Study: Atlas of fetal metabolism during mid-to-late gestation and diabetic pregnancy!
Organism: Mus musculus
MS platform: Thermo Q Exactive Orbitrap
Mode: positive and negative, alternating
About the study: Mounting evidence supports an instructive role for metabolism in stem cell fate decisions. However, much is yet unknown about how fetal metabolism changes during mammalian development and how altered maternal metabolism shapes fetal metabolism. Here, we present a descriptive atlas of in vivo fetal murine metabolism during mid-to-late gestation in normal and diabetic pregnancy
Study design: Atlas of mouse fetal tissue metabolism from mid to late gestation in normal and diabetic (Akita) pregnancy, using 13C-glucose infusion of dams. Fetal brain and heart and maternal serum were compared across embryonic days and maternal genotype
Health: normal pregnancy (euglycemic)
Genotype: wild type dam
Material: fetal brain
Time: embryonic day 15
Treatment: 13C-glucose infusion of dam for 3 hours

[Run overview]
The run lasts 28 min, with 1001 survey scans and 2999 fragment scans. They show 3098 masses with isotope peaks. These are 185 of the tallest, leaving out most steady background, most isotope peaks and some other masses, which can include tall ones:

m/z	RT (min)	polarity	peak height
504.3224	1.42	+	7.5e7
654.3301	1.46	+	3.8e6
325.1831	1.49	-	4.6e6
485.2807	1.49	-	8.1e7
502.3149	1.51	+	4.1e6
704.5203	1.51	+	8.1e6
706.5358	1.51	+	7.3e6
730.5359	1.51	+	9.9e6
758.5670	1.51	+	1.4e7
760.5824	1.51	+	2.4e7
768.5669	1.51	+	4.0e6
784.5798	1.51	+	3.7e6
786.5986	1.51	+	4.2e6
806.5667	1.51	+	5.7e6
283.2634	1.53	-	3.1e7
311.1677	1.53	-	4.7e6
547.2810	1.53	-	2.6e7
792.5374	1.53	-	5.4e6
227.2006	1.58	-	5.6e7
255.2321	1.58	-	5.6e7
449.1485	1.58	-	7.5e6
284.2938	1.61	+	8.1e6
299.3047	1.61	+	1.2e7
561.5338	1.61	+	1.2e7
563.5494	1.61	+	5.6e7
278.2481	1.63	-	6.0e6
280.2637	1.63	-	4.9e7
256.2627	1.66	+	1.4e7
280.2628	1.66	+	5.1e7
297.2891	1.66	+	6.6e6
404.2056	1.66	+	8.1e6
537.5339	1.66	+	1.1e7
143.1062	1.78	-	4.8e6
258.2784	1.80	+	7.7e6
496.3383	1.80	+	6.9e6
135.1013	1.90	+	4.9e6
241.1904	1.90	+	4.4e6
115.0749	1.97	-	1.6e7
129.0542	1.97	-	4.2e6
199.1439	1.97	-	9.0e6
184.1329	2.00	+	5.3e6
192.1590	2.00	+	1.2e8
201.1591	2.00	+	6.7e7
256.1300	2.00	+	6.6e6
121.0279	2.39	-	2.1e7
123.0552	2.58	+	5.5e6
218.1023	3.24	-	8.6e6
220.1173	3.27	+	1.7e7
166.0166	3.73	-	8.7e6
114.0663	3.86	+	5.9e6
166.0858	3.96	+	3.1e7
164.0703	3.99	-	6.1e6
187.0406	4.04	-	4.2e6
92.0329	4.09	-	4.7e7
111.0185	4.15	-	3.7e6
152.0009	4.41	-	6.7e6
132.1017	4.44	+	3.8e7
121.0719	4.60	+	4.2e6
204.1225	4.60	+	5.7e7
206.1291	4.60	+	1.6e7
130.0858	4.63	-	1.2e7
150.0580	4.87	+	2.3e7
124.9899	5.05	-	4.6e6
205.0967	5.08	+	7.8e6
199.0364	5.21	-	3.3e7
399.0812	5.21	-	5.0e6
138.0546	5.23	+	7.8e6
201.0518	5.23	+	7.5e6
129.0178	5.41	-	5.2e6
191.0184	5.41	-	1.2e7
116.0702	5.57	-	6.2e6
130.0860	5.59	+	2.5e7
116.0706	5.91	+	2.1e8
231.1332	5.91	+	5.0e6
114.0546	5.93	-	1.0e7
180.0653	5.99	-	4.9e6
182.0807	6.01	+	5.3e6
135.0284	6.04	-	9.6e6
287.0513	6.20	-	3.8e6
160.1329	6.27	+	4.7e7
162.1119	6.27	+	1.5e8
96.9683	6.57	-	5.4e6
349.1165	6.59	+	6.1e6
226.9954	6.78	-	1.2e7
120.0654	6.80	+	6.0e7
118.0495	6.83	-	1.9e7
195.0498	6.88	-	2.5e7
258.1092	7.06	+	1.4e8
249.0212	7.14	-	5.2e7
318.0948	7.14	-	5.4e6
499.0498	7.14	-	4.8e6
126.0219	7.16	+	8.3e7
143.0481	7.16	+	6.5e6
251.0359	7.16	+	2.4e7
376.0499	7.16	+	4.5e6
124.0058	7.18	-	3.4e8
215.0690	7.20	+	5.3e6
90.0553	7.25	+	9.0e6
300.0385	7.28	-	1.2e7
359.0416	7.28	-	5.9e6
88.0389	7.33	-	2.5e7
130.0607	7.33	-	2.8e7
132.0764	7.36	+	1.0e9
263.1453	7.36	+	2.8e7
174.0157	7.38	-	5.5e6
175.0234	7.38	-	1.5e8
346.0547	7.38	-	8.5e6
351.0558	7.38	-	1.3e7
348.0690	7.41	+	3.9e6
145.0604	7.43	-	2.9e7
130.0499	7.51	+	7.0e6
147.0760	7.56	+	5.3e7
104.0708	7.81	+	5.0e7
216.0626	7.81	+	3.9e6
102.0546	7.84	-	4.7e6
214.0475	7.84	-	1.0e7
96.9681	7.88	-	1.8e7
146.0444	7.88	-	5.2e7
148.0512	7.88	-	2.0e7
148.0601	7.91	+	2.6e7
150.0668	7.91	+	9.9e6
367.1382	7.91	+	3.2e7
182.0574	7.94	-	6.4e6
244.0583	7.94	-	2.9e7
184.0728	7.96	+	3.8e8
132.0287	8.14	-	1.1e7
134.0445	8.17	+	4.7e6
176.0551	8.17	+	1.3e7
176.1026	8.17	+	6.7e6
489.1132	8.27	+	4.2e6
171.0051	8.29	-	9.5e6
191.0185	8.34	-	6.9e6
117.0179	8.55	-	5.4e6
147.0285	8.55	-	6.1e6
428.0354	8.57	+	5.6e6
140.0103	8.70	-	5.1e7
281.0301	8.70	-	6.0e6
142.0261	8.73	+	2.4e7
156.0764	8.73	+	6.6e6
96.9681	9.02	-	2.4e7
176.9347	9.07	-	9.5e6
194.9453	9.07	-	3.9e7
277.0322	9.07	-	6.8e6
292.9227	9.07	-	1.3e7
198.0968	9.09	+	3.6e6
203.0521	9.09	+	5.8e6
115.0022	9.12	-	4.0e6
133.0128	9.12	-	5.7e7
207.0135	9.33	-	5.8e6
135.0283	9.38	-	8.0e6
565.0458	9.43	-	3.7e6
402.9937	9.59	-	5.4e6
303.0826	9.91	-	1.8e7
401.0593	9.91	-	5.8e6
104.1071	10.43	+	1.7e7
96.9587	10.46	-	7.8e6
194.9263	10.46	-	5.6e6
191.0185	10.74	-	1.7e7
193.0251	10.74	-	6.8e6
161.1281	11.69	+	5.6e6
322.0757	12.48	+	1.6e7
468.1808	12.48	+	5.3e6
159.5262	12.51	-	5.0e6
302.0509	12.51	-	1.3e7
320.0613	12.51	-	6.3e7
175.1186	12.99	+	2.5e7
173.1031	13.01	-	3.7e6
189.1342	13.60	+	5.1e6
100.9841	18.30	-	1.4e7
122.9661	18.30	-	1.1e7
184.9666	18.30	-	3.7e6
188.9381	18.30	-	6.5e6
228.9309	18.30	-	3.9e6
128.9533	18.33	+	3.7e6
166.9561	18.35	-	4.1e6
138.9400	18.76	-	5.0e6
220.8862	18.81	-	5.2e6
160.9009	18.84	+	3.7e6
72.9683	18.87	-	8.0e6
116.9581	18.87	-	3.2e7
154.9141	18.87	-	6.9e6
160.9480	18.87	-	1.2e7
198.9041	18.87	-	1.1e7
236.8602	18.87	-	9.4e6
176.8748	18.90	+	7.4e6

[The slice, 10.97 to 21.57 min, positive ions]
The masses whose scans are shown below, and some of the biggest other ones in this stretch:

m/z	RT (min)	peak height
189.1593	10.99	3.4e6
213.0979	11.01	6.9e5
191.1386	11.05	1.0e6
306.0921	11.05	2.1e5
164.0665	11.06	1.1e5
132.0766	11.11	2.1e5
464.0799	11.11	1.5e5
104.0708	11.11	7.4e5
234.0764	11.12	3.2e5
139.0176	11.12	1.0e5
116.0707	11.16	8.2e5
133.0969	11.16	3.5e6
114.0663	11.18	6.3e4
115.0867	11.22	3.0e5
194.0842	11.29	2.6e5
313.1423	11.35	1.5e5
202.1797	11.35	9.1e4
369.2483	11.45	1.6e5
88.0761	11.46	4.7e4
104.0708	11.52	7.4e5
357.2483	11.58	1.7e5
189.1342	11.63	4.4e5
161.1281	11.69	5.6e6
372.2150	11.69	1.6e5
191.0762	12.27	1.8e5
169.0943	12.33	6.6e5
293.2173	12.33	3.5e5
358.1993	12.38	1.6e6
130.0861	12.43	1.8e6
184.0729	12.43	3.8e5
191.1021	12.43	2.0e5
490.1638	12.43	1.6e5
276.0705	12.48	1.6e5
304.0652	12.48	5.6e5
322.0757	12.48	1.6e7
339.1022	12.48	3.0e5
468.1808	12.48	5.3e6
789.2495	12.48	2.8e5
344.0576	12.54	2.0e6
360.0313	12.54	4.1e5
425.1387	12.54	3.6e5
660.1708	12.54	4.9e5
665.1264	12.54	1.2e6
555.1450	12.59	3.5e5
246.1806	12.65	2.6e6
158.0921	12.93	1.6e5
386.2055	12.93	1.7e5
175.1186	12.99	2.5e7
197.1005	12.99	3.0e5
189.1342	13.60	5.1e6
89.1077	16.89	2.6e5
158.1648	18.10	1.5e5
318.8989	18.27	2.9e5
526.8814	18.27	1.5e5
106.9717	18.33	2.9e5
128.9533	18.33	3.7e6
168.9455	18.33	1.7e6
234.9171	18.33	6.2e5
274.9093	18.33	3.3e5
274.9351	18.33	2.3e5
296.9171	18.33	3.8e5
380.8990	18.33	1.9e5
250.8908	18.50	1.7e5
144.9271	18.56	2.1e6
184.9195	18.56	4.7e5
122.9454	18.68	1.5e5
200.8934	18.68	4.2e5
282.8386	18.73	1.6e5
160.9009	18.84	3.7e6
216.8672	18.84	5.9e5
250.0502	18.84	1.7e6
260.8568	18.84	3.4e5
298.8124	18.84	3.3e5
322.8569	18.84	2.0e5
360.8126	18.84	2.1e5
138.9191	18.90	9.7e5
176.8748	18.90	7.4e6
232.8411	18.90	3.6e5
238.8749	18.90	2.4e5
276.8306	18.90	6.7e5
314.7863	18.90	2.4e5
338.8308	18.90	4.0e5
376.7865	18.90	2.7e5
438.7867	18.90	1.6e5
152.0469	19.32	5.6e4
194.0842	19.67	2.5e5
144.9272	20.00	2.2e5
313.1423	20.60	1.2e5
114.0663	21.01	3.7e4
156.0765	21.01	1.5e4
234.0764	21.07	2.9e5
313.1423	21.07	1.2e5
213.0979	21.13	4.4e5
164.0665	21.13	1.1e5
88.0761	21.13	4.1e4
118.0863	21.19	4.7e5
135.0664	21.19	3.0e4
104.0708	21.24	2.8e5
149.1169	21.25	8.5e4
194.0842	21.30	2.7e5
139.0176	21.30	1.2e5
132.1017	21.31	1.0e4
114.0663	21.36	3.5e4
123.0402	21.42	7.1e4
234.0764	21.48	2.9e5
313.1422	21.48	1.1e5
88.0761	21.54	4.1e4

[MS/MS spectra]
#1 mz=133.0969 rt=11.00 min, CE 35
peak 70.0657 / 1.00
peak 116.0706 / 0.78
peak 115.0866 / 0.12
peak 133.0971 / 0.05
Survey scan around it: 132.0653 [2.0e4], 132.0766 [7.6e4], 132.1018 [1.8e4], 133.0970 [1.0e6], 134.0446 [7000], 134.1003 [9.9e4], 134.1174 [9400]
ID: Likely Ornithine, NCCCC(N)C(=O)O (C5H12N2O2, [M+H]+). Likely class: Carboxylic acids and derivatives.
Assigned peaks:
  70.0657: C4H8N+ loss of CH5NO2
  115.0866: C5H11N2O+ loss of H2O
  116.0706: C5H10NO2+ loss of NH3
  133.0971: C5H13N2O2+ (precursor)
Possible structures for C5H12N2O2 [M+H]+ (probability):
  83% Ornithine, NCCCC(N)C(=O)O
  17% something else

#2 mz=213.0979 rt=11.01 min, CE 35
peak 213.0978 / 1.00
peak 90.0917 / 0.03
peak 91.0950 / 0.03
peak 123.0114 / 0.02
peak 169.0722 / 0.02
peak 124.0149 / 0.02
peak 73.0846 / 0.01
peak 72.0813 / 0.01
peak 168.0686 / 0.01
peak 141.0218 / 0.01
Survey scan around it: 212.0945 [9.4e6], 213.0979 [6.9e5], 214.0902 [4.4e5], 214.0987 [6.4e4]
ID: Composition C7H18NO4S+; not identified further. Likely class: Organic sulfonic acids and derivatives. What was isolated is the M+1 isotope of that ion.

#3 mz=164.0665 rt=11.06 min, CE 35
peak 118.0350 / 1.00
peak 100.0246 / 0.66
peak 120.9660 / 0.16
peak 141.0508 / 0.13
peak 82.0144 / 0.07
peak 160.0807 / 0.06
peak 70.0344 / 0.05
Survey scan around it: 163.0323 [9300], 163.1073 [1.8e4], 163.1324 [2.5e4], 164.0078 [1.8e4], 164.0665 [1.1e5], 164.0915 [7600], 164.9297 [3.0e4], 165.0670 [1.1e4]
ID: Probably not a sample metabolite as such: magnesium adduct ion, MgC6H10N3O+.

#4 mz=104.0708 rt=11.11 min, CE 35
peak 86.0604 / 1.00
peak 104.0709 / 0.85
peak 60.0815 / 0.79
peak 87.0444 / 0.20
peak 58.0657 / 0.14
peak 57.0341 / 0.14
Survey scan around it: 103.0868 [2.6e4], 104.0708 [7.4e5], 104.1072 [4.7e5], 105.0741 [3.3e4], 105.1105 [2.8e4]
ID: Likely 3-aminoisobutanoic acid, CC(CN)C(=O)O (C4H9NO2, [M+H]+). Likely class: Carboxylic acids and derivatives.
Assigned peaks:
  57.0341: C3H5O+ loss of CH5NO
  58.0657: C3H8N+ loss of CH2O2
  60.0815: C3H10N+ loss of CO2
  86.0604: C4H8NO+ loss of H2O
  87.0444: C4H7O2+ loss of NH3
  104.0709: C4H10NO2+ (precursor)
Possible structures for C4H9NO2 [M+H]+ (probability):
  72% 3-aminoisobutanoic acid, CC(CN)C(=O)O
  28% something else

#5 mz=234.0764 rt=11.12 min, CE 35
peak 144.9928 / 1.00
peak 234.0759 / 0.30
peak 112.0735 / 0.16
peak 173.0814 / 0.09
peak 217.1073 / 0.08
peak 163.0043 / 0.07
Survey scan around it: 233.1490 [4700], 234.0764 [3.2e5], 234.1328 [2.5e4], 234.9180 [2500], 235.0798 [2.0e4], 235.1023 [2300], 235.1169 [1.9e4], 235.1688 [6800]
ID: [M+Na]+ of C7H17NO4S; best candidate, uncertain: C[N+](C)(CCO)CCCS(=O)(=O)[O-]. Likely class: Organic sulfonic acids and derivatives.
Assigned peaks:
  112.0735: C4H11NNaO+
  144.9928: C3H6NaO3S+ loss of C4H11NO
  163.0043: C3H8NaO4S+ loss of C4H9N
  234.0759: C7H17NNaO4S+ (precursor)
Possible structures for C7H17NO4S [M+Na]+ (probability):
  59% C[N+](C)(CCO)CCCS(=O)(=O)[O-]
  41% something else

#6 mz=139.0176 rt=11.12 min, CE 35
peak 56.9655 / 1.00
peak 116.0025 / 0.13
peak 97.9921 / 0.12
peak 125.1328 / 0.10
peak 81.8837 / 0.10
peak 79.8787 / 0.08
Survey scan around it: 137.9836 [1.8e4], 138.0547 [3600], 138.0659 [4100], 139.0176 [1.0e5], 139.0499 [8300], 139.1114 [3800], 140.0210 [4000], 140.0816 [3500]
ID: Probably not a sample metabolite as such: calcium adduct ion, CaC4H7N2O+. This scan alone may not settle the call.

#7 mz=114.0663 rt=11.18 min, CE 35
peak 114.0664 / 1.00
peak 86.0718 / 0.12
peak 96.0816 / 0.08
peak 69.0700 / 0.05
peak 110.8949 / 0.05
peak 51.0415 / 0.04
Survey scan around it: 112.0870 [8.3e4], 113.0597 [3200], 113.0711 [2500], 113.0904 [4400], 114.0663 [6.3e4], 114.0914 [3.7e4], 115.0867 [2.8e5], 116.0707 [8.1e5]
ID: Composition C4H8N3O+; not identified further. This scan alone may not settle the call.

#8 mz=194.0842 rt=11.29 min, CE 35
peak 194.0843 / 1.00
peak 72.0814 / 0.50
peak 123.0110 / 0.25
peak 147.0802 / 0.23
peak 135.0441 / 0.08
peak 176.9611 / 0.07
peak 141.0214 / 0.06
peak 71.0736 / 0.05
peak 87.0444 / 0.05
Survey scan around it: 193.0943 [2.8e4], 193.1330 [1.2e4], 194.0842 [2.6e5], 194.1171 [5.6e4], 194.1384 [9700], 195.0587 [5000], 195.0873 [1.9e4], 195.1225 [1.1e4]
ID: Best ion formula, uncertain: C7H16NO3S+.
Assigned peaks:
  72.0814: C4H10N+
  87.0444: C4H7O2+
  123.0110: C3H7O3S+ loss of C4H9N
  194.0843: C7H16NO3S+ (precursor)

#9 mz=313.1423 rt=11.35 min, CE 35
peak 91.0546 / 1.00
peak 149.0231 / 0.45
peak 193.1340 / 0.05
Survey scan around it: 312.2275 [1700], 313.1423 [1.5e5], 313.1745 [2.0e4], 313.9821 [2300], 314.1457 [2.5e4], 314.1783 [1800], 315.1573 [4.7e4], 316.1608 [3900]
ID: Likely Benzyl butyl phthalate, CCCCOC(=O)c1ccccc1C(=O)OCc1ccccc1 or a close isomer (C19H20O4, [M+H]+). Likely class: Benzene and substituted derivatives.
Assigned peaks:
  91.0546: C7H7+
  149.0231: C8H5O3+

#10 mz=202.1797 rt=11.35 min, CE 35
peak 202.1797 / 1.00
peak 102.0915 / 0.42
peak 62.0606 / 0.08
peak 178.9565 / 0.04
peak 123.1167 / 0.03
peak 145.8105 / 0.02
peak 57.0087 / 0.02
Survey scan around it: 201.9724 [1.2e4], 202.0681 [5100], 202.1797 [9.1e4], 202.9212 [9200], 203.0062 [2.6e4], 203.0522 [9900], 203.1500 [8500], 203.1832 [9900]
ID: Likely 4-Hydroxy-1-(2-hydroxyethyl)-2,2,6,6-tetramethylpiperidine, CC1(C)CC(O)CC(C)(C)N1CCO (C11H23NO2, [M+H]+). Likely class: Piperidines.
Assigned peaks:
  62.0606: C2H8NO+
  102.0915: C5H12NO+
  123.1167: C9H15+
  202.1797: C11H24NO2+ (precursor)
Possible structures for C11H23NO2 [M+H]+ (probability):
  77% 4-Hydroxy-1-(2-hydroxyethyl)-2,2,6,6-tetramethylpiperidine, CC1(C)CC(O)CC(C)(C)N1CCO
  4% 1-(2-hydroxyethyl)-2,2,5,6-tetramethylpiperidin-4-ol, CC1C(O)CC(C)(C)N(CCO)C1C
  4% 1-(2-hydroxyethyl)-2,2,5,5-tetramethylpiperidin-4-ol, CC1(C)CN(CCO)C(C)(C)CC1O
  15% something else

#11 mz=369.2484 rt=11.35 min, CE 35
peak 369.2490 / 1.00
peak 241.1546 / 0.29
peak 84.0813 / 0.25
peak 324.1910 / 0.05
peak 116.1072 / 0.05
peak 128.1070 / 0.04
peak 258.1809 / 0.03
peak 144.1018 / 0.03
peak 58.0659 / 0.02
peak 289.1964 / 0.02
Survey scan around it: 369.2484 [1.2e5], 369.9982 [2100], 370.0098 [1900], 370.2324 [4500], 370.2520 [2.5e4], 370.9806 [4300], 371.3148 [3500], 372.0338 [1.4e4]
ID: Best ion formula, uncertain: C18H33N4O4+.
Assigned peaks:
  58.0659: C3H8N+
  84.0813: C5H10N+
  116.1072: C6H14NO+
  128.1070: C7H14NO+
  144.1018: C7H14NO2+
  241.1546: C12H21N2O3+
  258.1809: C12H24N3O3+
  324.1910: C16H26N3O4+ loss of C2H7N
  369.2490: C18H33N4O4+ (precursor)

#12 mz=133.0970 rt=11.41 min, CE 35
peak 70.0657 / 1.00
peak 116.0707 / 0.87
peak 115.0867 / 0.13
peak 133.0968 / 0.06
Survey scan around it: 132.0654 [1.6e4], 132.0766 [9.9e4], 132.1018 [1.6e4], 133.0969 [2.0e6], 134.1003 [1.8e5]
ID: Likely Ornithine, NCCCC(N)C(=O)O (C5H12N2O2, [M+H]+). Likely class: Carboxylic acids and derivatives.
Assigned peaks:
  70.0657: C4H8N+ loss of CH5NO2
  115.0867: C5H11N2O+ loss of H2O
  116.0707: C5H10NO2+ loss of NH3
  133.0968: C5H13N2O2+ (precursor)
Possible structures for C5H12N2O2 [M+H]+ (probability):
  83% Ornithine, NCCCC(N)C(=O)O
  17% something else

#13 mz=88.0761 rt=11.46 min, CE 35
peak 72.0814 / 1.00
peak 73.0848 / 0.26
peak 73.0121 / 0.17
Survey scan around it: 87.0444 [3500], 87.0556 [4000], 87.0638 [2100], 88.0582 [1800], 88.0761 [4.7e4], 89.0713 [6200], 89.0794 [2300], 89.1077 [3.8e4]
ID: Best ion formula, uncertain: C4H10NO+.

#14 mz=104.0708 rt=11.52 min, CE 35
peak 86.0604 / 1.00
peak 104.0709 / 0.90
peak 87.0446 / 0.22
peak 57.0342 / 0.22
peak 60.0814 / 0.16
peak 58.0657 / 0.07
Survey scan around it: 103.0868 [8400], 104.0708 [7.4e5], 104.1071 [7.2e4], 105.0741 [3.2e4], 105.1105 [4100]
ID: [M+H]+ of C4H9NO2; best candidate, uncertain: 3-aminoisobutanoic acid, CC(CN)C(=O)O.
Assigned peaks:
  57.0342: C3H5O+ loss of CH5NO
  58.0657: C3H8N+ loss of CH2O2
  60.0814: C3H10N+ loss of CO2
  86.0604: C4H8NO+ loss of H2O
  87.0446: C4H7O2+ loss of NH3
  104.0709: C4H10NO2+ (precursor)
Possible structures for C4H9NO2 [M+H]+ (probability):
  61% 3-aminoisobutanoic acid, CC(CN)C(=O)O
  39% something else

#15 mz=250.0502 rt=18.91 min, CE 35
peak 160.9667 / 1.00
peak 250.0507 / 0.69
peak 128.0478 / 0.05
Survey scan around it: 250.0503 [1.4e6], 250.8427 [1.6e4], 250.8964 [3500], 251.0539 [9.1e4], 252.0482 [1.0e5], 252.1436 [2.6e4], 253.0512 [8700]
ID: Composition C7H17KNO4S+; not identified further. Another ion of the same compound would help confirm this.
Assigned peaks:
  128.0478: C4H11KNO+
  160.9667: C3H6KO3S+ loss of C4H11NO
  250.0507: C7H17KNO4S+ (precursor)

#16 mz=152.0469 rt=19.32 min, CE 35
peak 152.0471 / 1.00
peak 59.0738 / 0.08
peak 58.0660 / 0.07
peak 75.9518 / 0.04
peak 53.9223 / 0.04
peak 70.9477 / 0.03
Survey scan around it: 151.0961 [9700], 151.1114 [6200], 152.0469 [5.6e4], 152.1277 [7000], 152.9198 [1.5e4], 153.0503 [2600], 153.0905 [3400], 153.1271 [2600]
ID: Composition C6H11KNO+; not identified further. Another ion of the same compound would help confirm this.
Assigned peaks:
  58.0660: C3H8N+ loss of C3H3KO
  152.0471: C6H11KNO+ (precursor)

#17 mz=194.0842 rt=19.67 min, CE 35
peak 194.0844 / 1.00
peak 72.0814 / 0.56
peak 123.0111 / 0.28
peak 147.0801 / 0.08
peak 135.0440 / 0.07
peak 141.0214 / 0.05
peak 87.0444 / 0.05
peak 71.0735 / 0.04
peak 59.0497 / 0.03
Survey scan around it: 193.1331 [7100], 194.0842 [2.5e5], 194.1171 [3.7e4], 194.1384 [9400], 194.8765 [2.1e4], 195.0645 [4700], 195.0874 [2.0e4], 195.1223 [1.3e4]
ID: Best ion formula, uncertain: C7H16NO3S+.
Assigned peaks:
  59.0497: C3H7O+
  72.0814: C4H10N+
  87.0444: C4H7O2+
  123.0111: C3H7O3S+ loss of C4H9N
  194.0844: C7H16NO3S+ (precursor)

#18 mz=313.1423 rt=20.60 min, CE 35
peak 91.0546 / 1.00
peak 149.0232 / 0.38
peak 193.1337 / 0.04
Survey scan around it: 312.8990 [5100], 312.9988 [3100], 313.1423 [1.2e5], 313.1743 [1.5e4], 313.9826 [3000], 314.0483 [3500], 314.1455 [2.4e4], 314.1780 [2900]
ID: Composition C19H21O4+; not identified further. Likely class: Benzene and substituted derivatives.
Assigned peaks:
  91.0546: C7H7+
  149.0232: C8H5O3+

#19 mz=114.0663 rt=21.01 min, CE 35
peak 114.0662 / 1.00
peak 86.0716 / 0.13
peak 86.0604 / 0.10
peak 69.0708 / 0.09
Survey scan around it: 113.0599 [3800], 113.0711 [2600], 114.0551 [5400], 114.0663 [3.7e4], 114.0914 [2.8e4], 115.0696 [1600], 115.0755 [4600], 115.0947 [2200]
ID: Likely formula C4H7N3O ([M+H]+, ion C4H8N3O+).

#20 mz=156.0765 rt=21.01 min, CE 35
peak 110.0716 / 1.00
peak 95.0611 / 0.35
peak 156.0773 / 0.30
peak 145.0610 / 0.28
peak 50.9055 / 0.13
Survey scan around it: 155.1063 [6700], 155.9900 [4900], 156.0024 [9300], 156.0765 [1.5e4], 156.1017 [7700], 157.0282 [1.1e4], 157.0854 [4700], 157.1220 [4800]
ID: Likely formula C6H9N3O2 ([M+H]+, ion C6H10N3O2+). The spectrum may be mixed.
Assigned peaks:
  95.0611: C5H7N2+ loss of CH3NO2
  110.0716: C5H8N3+ loss of CH2O2
  156.0773: C6H10N3O2+ (precursor)
Possible structures for C6H9N3O2 [M+H]+ (probability):
  38% histidine, NC(Cc1c[nH]cn1)C(=O)O
  6% 3-Imidazolyl-alanine, NC(Cc1ncc[nH]1)C(=O)O
  6% Cc1ncc(N)n1CC(=O)O (in silico)
  50% something else

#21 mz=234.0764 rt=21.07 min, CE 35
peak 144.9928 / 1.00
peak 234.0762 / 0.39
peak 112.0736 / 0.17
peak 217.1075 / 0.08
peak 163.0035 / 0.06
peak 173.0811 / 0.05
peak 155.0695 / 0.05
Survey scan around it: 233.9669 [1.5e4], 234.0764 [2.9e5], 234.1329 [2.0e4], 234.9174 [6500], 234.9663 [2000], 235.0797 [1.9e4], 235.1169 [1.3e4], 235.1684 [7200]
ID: [M+Na]+ of C7H17NO4S; best candidate, uncertain: C[N+](C)(CCO)CCCS(=O)(=O)[O-]. Likely class: Organic sulfonic acids and derivatives.
Assigned peaks:
  112.0736: C4H11NNaO+
  144.9928: C3H6NaO3S+ loss of C4H11NO
  163.0035: C3H8NaO4S+ loss of C4H9N
  234.0762: C7H17NNaO4S+ (precursor)
Possible structures for C7H17NO4S [M+Na]+ (probability):
  59% C[N+](C)(CCO)CCCS(=O)(=O)[O-]
  41% something else

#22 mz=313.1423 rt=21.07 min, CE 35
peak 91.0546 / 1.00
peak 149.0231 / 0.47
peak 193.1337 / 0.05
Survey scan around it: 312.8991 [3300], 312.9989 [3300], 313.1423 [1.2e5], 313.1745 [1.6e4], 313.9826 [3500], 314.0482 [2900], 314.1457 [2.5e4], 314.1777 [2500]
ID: Likely Benzyl butyl phthalate, CCCCOC(=O)c1ccccc1C(=O)OCc1ccccc1 or a close isomer (C19H20O4, [M+H]+). Likely class: Benzene and substituted derivatives.
Assigned peaks:
  91.0546: C7H7+
  149.0231: C8H5O3+

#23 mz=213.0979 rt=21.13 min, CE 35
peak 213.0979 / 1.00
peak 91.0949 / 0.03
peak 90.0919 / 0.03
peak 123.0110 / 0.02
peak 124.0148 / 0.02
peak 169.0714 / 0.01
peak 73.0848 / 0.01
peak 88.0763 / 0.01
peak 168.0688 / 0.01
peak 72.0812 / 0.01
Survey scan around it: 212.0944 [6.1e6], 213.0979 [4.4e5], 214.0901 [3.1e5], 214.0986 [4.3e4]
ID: Composition C7H18NO4S+; not identified further. What was isolated is the M+1 isotope of that ion.

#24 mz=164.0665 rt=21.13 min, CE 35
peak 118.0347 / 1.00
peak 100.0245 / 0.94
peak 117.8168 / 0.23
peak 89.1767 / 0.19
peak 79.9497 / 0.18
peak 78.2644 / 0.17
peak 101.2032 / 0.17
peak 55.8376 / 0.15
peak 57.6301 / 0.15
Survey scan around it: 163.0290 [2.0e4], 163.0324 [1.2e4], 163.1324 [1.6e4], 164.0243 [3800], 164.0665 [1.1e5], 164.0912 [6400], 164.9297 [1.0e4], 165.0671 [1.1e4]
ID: Probably not a sample metabolite as such: magnesium adduct ion, MgC6H10N3O+. This scan alone may not settle the call.

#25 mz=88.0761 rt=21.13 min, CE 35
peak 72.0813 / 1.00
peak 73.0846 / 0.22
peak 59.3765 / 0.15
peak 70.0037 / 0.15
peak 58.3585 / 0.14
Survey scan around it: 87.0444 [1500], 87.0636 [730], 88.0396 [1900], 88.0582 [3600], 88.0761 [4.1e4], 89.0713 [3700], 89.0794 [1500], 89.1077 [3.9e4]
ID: Best ion formula, uncertain: C4H10NO+.

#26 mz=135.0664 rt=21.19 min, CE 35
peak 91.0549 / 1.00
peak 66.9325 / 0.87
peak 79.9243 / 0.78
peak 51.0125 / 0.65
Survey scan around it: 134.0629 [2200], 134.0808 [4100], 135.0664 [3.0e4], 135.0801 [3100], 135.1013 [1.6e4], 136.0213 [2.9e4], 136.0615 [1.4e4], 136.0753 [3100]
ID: Best ion formula, uncertain: C6H7N4+. Much of the strong signal is not assigned to this ion.

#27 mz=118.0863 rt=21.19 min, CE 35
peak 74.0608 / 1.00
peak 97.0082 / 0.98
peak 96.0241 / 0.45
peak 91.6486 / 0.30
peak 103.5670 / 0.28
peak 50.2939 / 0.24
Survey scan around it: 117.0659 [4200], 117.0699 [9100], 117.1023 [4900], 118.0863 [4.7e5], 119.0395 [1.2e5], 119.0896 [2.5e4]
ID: Composition C5H12NO2+; not identified further. This scan alone may not settle the call. Much of the strong signal is not assigned to this ion.

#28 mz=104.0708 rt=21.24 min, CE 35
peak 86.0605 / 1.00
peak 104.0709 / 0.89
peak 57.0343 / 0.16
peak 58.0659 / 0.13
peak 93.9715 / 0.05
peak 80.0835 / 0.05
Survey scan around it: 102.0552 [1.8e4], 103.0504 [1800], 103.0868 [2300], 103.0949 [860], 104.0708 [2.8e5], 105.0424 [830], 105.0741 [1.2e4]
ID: [M+H]+ of C4H9NO2; best candidate, uncertain: 3-aminoisobutanoic acid, CC(CN)C(=O)O.
Assigned peaks:
  57.0343: C3H5O+ loss of CH5NO
  58.0659: C3H8N+ loss of CH2O2
  86.0605: C4H8NO+ loss of H2O
  104.0709: C4H10NO2+ (precursor)
Possible structures for C4H9NO2 [M+H]+ (probability):
  62% 3-aminoisobutanoic acid, CC(CN)C(=O)O
  38% something else

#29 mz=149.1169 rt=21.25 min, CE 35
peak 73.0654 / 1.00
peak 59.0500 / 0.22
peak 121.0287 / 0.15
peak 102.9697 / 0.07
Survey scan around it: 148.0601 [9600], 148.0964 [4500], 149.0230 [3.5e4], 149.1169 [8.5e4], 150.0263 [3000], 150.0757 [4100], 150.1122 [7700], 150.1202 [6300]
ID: Composition C7H17O3+; not identified further. This scan alone may not settle the call.
Assigned peaks:
  59.0500: C3H7O+ loss of C4H10O2
  73.0654: C4H9O+ loss of C3H8O2

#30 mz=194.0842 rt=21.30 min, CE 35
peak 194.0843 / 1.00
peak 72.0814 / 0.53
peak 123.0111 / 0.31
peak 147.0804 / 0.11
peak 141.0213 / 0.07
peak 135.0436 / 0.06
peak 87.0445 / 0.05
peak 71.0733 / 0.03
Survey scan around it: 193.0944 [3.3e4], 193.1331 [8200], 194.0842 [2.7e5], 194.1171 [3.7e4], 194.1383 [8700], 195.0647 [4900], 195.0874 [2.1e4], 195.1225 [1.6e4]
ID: Best ion formula, uncertain: C7H16NO3S+.
Assigned peaks:
  72.0814: C4H10N+
  87.0445: C4H7O2+
  123.0111: C3H7O3S+ loss of C4H9N
  194.0843: C7H16NO3S+ (precursor)

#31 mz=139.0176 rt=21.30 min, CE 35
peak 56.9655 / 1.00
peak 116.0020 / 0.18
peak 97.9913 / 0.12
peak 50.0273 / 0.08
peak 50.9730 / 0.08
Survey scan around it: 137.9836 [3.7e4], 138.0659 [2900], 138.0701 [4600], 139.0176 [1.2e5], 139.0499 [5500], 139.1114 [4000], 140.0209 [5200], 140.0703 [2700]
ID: Probably not a sample metabolite as such: calcium adduct ion, CaC4H7N2O+. This scan alone may not settle the call.

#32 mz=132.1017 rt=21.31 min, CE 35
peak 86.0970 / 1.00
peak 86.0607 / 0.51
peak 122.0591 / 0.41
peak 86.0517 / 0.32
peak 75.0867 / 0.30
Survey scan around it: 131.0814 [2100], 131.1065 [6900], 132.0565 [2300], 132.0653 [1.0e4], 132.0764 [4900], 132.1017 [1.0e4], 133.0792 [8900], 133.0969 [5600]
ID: Likely formula C6H13NO2 ([M+H]+, ion C6H14NO2+). The spectrum may be mixed.
Assigned peaks:
  86.0607: C4H8NO+ loss of C2H6O
  86.0970: C5H12N+ loss of CH2O2
Possible structures for C6H13NO2 [M+H]+ (probability):
  10% Isoleucine, CCC(C)C(N)C(=O)O
  90% something else

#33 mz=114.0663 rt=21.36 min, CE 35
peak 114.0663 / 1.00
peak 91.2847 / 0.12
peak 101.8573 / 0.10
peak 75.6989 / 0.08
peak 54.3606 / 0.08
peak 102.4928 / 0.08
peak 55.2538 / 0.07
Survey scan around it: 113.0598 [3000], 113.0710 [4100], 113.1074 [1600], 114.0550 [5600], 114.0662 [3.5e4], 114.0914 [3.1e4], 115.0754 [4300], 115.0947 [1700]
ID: Best ion formula, uncertain: C4H8N3O+. This scan alone may not settle the call. The spectrum may be mixed.

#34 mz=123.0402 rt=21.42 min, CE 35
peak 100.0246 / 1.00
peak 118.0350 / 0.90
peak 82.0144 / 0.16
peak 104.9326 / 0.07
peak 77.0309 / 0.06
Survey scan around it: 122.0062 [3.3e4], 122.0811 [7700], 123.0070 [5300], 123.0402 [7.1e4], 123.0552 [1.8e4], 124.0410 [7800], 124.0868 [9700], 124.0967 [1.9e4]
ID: Probably not a sample metabolite as such: magnesium adduct ion, MgC4H7N2O+.

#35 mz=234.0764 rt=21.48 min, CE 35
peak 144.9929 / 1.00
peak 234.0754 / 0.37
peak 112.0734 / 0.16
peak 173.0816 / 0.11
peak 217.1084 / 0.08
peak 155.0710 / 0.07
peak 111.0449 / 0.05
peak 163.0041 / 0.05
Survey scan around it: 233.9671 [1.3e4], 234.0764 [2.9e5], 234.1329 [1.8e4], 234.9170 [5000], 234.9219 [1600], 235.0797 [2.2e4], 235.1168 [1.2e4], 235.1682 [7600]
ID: [M+Na]+ of C7H17NO4S; best candidate, uncertain: C[N+](C)(CCO)CCCS(=O)(=O)[O-]. Likely class: Organic sulfonic acids and derivatives.
Assigned peaks:
  111.0449: C6H7O2+
  112.0734: C4H11NNaO+
  144.9929: C3H6NaO3S+ loss of C4H11NO
  163.0041: C3H8NaO4S+ loss of C4H9N
  234.0754: C7H17NNaO4S+ (precursor)
Possible structures for C7H17NO4S [M+Na]+ (probability):
  59% C[N+](C)(CCO)CCCS(=O)(=O)[O-]
  41% something else

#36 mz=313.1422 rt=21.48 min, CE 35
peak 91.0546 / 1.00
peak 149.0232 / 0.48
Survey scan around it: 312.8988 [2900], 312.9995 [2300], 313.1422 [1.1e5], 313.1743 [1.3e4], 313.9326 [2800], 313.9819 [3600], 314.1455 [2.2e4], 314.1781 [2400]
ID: Likely Benzyl butyl phthalate, CCCCOC(=O)c1ccccc1C(=O)OCc1ccccc1 or a close isomer (C19H20O4, [M+H]+). Likely class: Benzene and substituted derivatives.
Assigned peaks:
  91.0546: C7H7+
  149.0232: C8H5O3+

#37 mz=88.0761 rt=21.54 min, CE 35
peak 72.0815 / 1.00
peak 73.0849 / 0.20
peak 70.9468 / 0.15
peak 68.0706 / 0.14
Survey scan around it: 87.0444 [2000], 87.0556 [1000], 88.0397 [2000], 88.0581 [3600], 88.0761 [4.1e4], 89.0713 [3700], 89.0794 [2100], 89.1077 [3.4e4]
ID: Best ion formula, uncertain: C4H10NO+.

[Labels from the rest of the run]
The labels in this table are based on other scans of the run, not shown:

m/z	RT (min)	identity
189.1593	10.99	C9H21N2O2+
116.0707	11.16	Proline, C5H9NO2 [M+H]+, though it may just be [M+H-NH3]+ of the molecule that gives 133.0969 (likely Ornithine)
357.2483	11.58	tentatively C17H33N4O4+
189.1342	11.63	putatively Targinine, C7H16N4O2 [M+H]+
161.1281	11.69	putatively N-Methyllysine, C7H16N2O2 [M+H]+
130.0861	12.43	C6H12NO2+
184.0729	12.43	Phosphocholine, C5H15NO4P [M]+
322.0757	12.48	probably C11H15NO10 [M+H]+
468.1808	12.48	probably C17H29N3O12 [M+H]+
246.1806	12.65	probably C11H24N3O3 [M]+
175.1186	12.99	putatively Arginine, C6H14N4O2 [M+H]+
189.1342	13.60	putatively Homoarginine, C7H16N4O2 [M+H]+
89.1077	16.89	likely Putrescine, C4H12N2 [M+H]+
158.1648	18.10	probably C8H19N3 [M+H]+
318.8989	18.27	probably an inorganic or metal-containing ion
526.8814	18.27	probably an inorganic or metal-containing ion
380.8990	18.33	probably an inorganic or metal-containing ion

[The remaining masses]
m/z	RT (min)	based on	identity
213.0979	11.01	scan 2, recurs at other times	perhaps an isotope peak of C7H18NO4S+ (perhaps background, or a peak's tail)
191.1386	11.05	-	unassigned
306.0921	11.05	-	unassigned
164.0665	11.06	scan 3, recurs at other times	probably a magnesium adduct ion (perhaps background, or a peak's tail)
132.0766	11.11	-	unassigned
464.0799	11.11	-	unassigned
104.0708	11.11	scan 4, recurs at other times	likely 3-aminoisobutanoic acid, C4H9NO2 [M+H]+ (perhaps background, or a peak's tail)
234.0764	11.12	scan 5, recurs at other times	tentatively C[N+](C)(CCO)CCCS(=O)(=O)[O-], C7H17NO4S [M+Na]+, usually a lab contaminant (perhaps background, or a peak's tail)
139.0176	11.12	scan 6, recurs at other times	probably a calcium adduct ion (perhaps background, or a peak's tail)
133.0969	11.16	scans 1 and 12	likely Ornithine, C5H12N2O2 [M+H]+
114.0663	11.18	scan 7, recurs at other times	probably C4H8N3O+ (perhaps background, or a peak's tail)
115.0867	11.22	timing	probably [M+H-H2O]+ of the molecule that gives 133.0969 (likely Ornithine)
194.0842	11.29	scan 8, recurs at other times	tentatively C7H16NO3S+ (perhaps background, or a peak's tail)
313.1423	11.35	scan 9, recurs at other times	likely Benzyl butyl phthalate or an isomer, C19H20O4 [M+H]+, usually a lab contaminant (perhaps background, or a peak's tail)
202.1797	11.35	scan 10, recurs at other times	likely 4-Hydroxy-1-(2-hydroxyethyl)-2,2,6,6-tetramethylpiperidine, C11H23NO2 [M+H]+, usually a lab contaminant (perhaps background, or a peak's tail)
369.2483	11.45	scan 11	tentatively C18H33N4O4+
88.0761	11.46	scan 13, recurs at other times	tentatively C4H10NO+ (perhaps background, or a peak's tail)
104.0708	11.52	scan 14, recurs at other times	tentatively 3-aminoisobutanoic acid, C4H9NO2 [M+H]+ (perhaps background, or a peak's tail)
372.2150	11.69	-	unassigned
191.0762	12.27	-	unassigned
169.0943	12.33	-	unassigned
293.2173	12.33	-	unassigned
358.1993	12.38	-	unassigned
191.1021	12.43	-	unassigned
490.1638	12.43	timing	probably [M+Na]+ of the molecule that gives 468.1808 (C17H29N3O12)
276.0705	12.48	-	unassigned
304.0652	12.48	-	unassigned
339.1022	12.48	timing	probably [M+NH4]+ of the molecule that gives 322.0757 (C11H15NO10)
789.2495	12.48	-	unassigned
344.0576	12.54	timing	probably [M+Na]+ of the molecule that gives 322.0757 (C11H15NO10)
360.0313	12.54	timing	probably [M+K]+ of the molecule that gives 322.0757 (C11H15NO10)
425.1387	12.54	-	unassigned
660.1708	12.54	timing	probably [2M+NH4]+ of the molecule that gives 322.0757 (C11H15NO10)
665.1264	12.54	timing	probably [2M+Na]+ of the molecule that gives 322.0757 (C11H15NO10)
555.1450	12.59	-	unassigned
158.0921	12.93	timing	probably [M+H-NH3]+ of the molecule that gives 175.1186 (putatively Arginine)
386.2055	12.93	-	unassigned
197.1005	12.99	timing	probably [M+Na]+ of the molecule that gives 175.1186 (putatively Arginine)
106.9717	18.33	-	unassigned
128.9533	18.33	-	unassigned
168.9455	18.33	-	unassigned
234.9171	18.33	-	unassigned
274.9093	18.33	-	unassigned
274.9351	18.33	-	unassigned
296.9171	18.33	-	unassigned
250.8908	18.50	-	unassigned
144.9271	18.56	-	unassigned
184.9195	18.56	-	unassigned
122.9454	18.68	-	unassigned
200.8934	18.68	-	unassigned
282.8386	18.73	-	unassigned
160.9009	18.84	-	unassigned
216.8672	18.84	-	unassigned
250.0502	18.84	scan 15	probably C7H17KNO4S+
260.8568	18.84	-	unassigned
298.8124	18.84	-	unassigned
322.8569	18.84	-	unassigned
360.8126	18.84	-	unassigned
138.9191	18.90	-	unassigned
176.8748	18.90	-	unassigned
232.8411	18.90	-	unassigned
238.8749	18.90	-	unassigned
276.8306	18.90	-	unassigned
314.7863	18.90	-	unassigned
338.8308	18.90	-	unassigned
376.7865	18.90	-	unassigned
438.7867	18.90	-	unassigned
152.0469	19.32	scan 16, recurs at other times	probably C6H11KNO+ (perhaps background, or a peak's tail)
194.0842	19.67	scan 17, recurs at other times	tentatively C7H16NO3S+ (perhaps background, or a peak's tail)
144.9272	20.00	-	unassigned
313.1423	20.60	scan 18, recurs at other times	C19H21O4+ (perhaps background, or a peak's tail)
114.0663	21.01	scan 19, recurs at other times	probably C4H7N3O [M+H]+ (perhaps background, or a peak's tail)
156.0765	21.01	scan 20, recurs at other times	probably C6H9N3O2 [M+H]+ (the spectrum may be mixed) (perhaps background, or a peak's tail)
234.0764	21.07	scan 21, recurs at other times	tentatively C[N+](C)(CCO)CCCS(=O)(=O)[O-], C7H17NO4S [M+Na]+, usually a lab contaminant (perhaps background, or a peak's tail)
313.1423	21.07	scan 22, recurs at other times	likely Benzyl butyl phthalate or an isomer, C19H20O4 [M+H]+, usually a lab contaminant (perhaps background, or a peak's tail)
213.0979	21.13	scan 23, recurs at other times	perhaps an isotope peak of C7H18NO4S+ (perhaps background, or a peak's tail)
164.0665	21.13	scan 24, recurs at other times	probably a magnesium adduct ion (perhaps background, or a peak's tail)
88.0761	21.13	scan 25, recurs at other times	tentatively C4H10NO+ (perhaps background, or a peak's tail)
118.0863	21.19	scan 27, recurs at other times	probably C5H12NO2+ (the spectrum may be mixed) (perhaps background, or a peak's tail)
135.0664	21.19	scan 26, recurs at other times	tentatively C6H7N4+ (the spectrum may be mixed) (perhaps background, or a peak's tail)
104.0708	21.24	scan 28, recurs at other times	tentatively 3-aminoisobutanoic acid, C4H9NO2 [M+H]+ (perhaps background, or a peak's tail)
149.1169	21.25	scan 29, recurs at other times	probably C7H17O3+ (perhaps background, or a peak's tail)
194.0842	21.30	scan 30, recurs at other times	tentatively C7H16NO3S+ (perhaps background, or a peak's tail)
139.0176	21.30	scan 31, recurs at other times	probably a calcium adduct ion (perhaps background, or a peak's tail)
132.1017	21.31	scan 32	probably C6H13NO2 [M+H]+ (the spectrum may be mixed)
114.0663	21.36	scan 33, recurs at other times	tentatively C4H8N3O+ (the spectrum may be mixed) (perhaps background, or a peak's tail)
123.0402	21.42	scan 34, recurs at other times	probably a magnesium adduct ion (perhaps background, or a peak's tail)
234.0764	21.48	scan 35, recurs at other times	tentatively C[N+](C)(CCO)CCCS(=O)(=O)[O-], C7H17NO4S [M+Na]+, usually a lab contaminant (perhaps background, or a peak's tail)
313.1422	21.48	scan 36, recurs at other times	likely Benzyl butyl phthalate or an isomer, C19H20O4 [M+H]+, usually a lab contaminant (perhaps background, or a peak's tail)
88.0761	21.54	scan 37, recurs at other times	tentatively C4H10NO+ (perhaps background, or a peak's tail)

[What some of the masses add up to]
- At 11.16 min, 2 masses probably come from one molecule, likely Ornithine (C5H12N2O2): 133.0969 [M+H]+ and 115.0867 [M+H-H2O]+.
- At 12.48 min, 6 masses probably come from one molecule, C11H15NO10: 322.0757 [M+H]+, 344.0576 [M+Na]+, 339.1022 [M+NH4]+, 360.0313 [M+K]+, 665.1264 [2M+Na]+ and 660.1708 [2M+NH4]+.
- At 12.48 min, 2 masses probably come from one molecule, C17H29N3O12: 468.1808 [M+H]+ and 490.1638 [M+Na]+.
- At 12.99 min, 3 masses probably come from one molecule, putatively Arginine (C6H14N4O2): 175.1186 [M+H]+, 197.1005 [M+Na]+ and 158.0921 [M+H-NH3]+.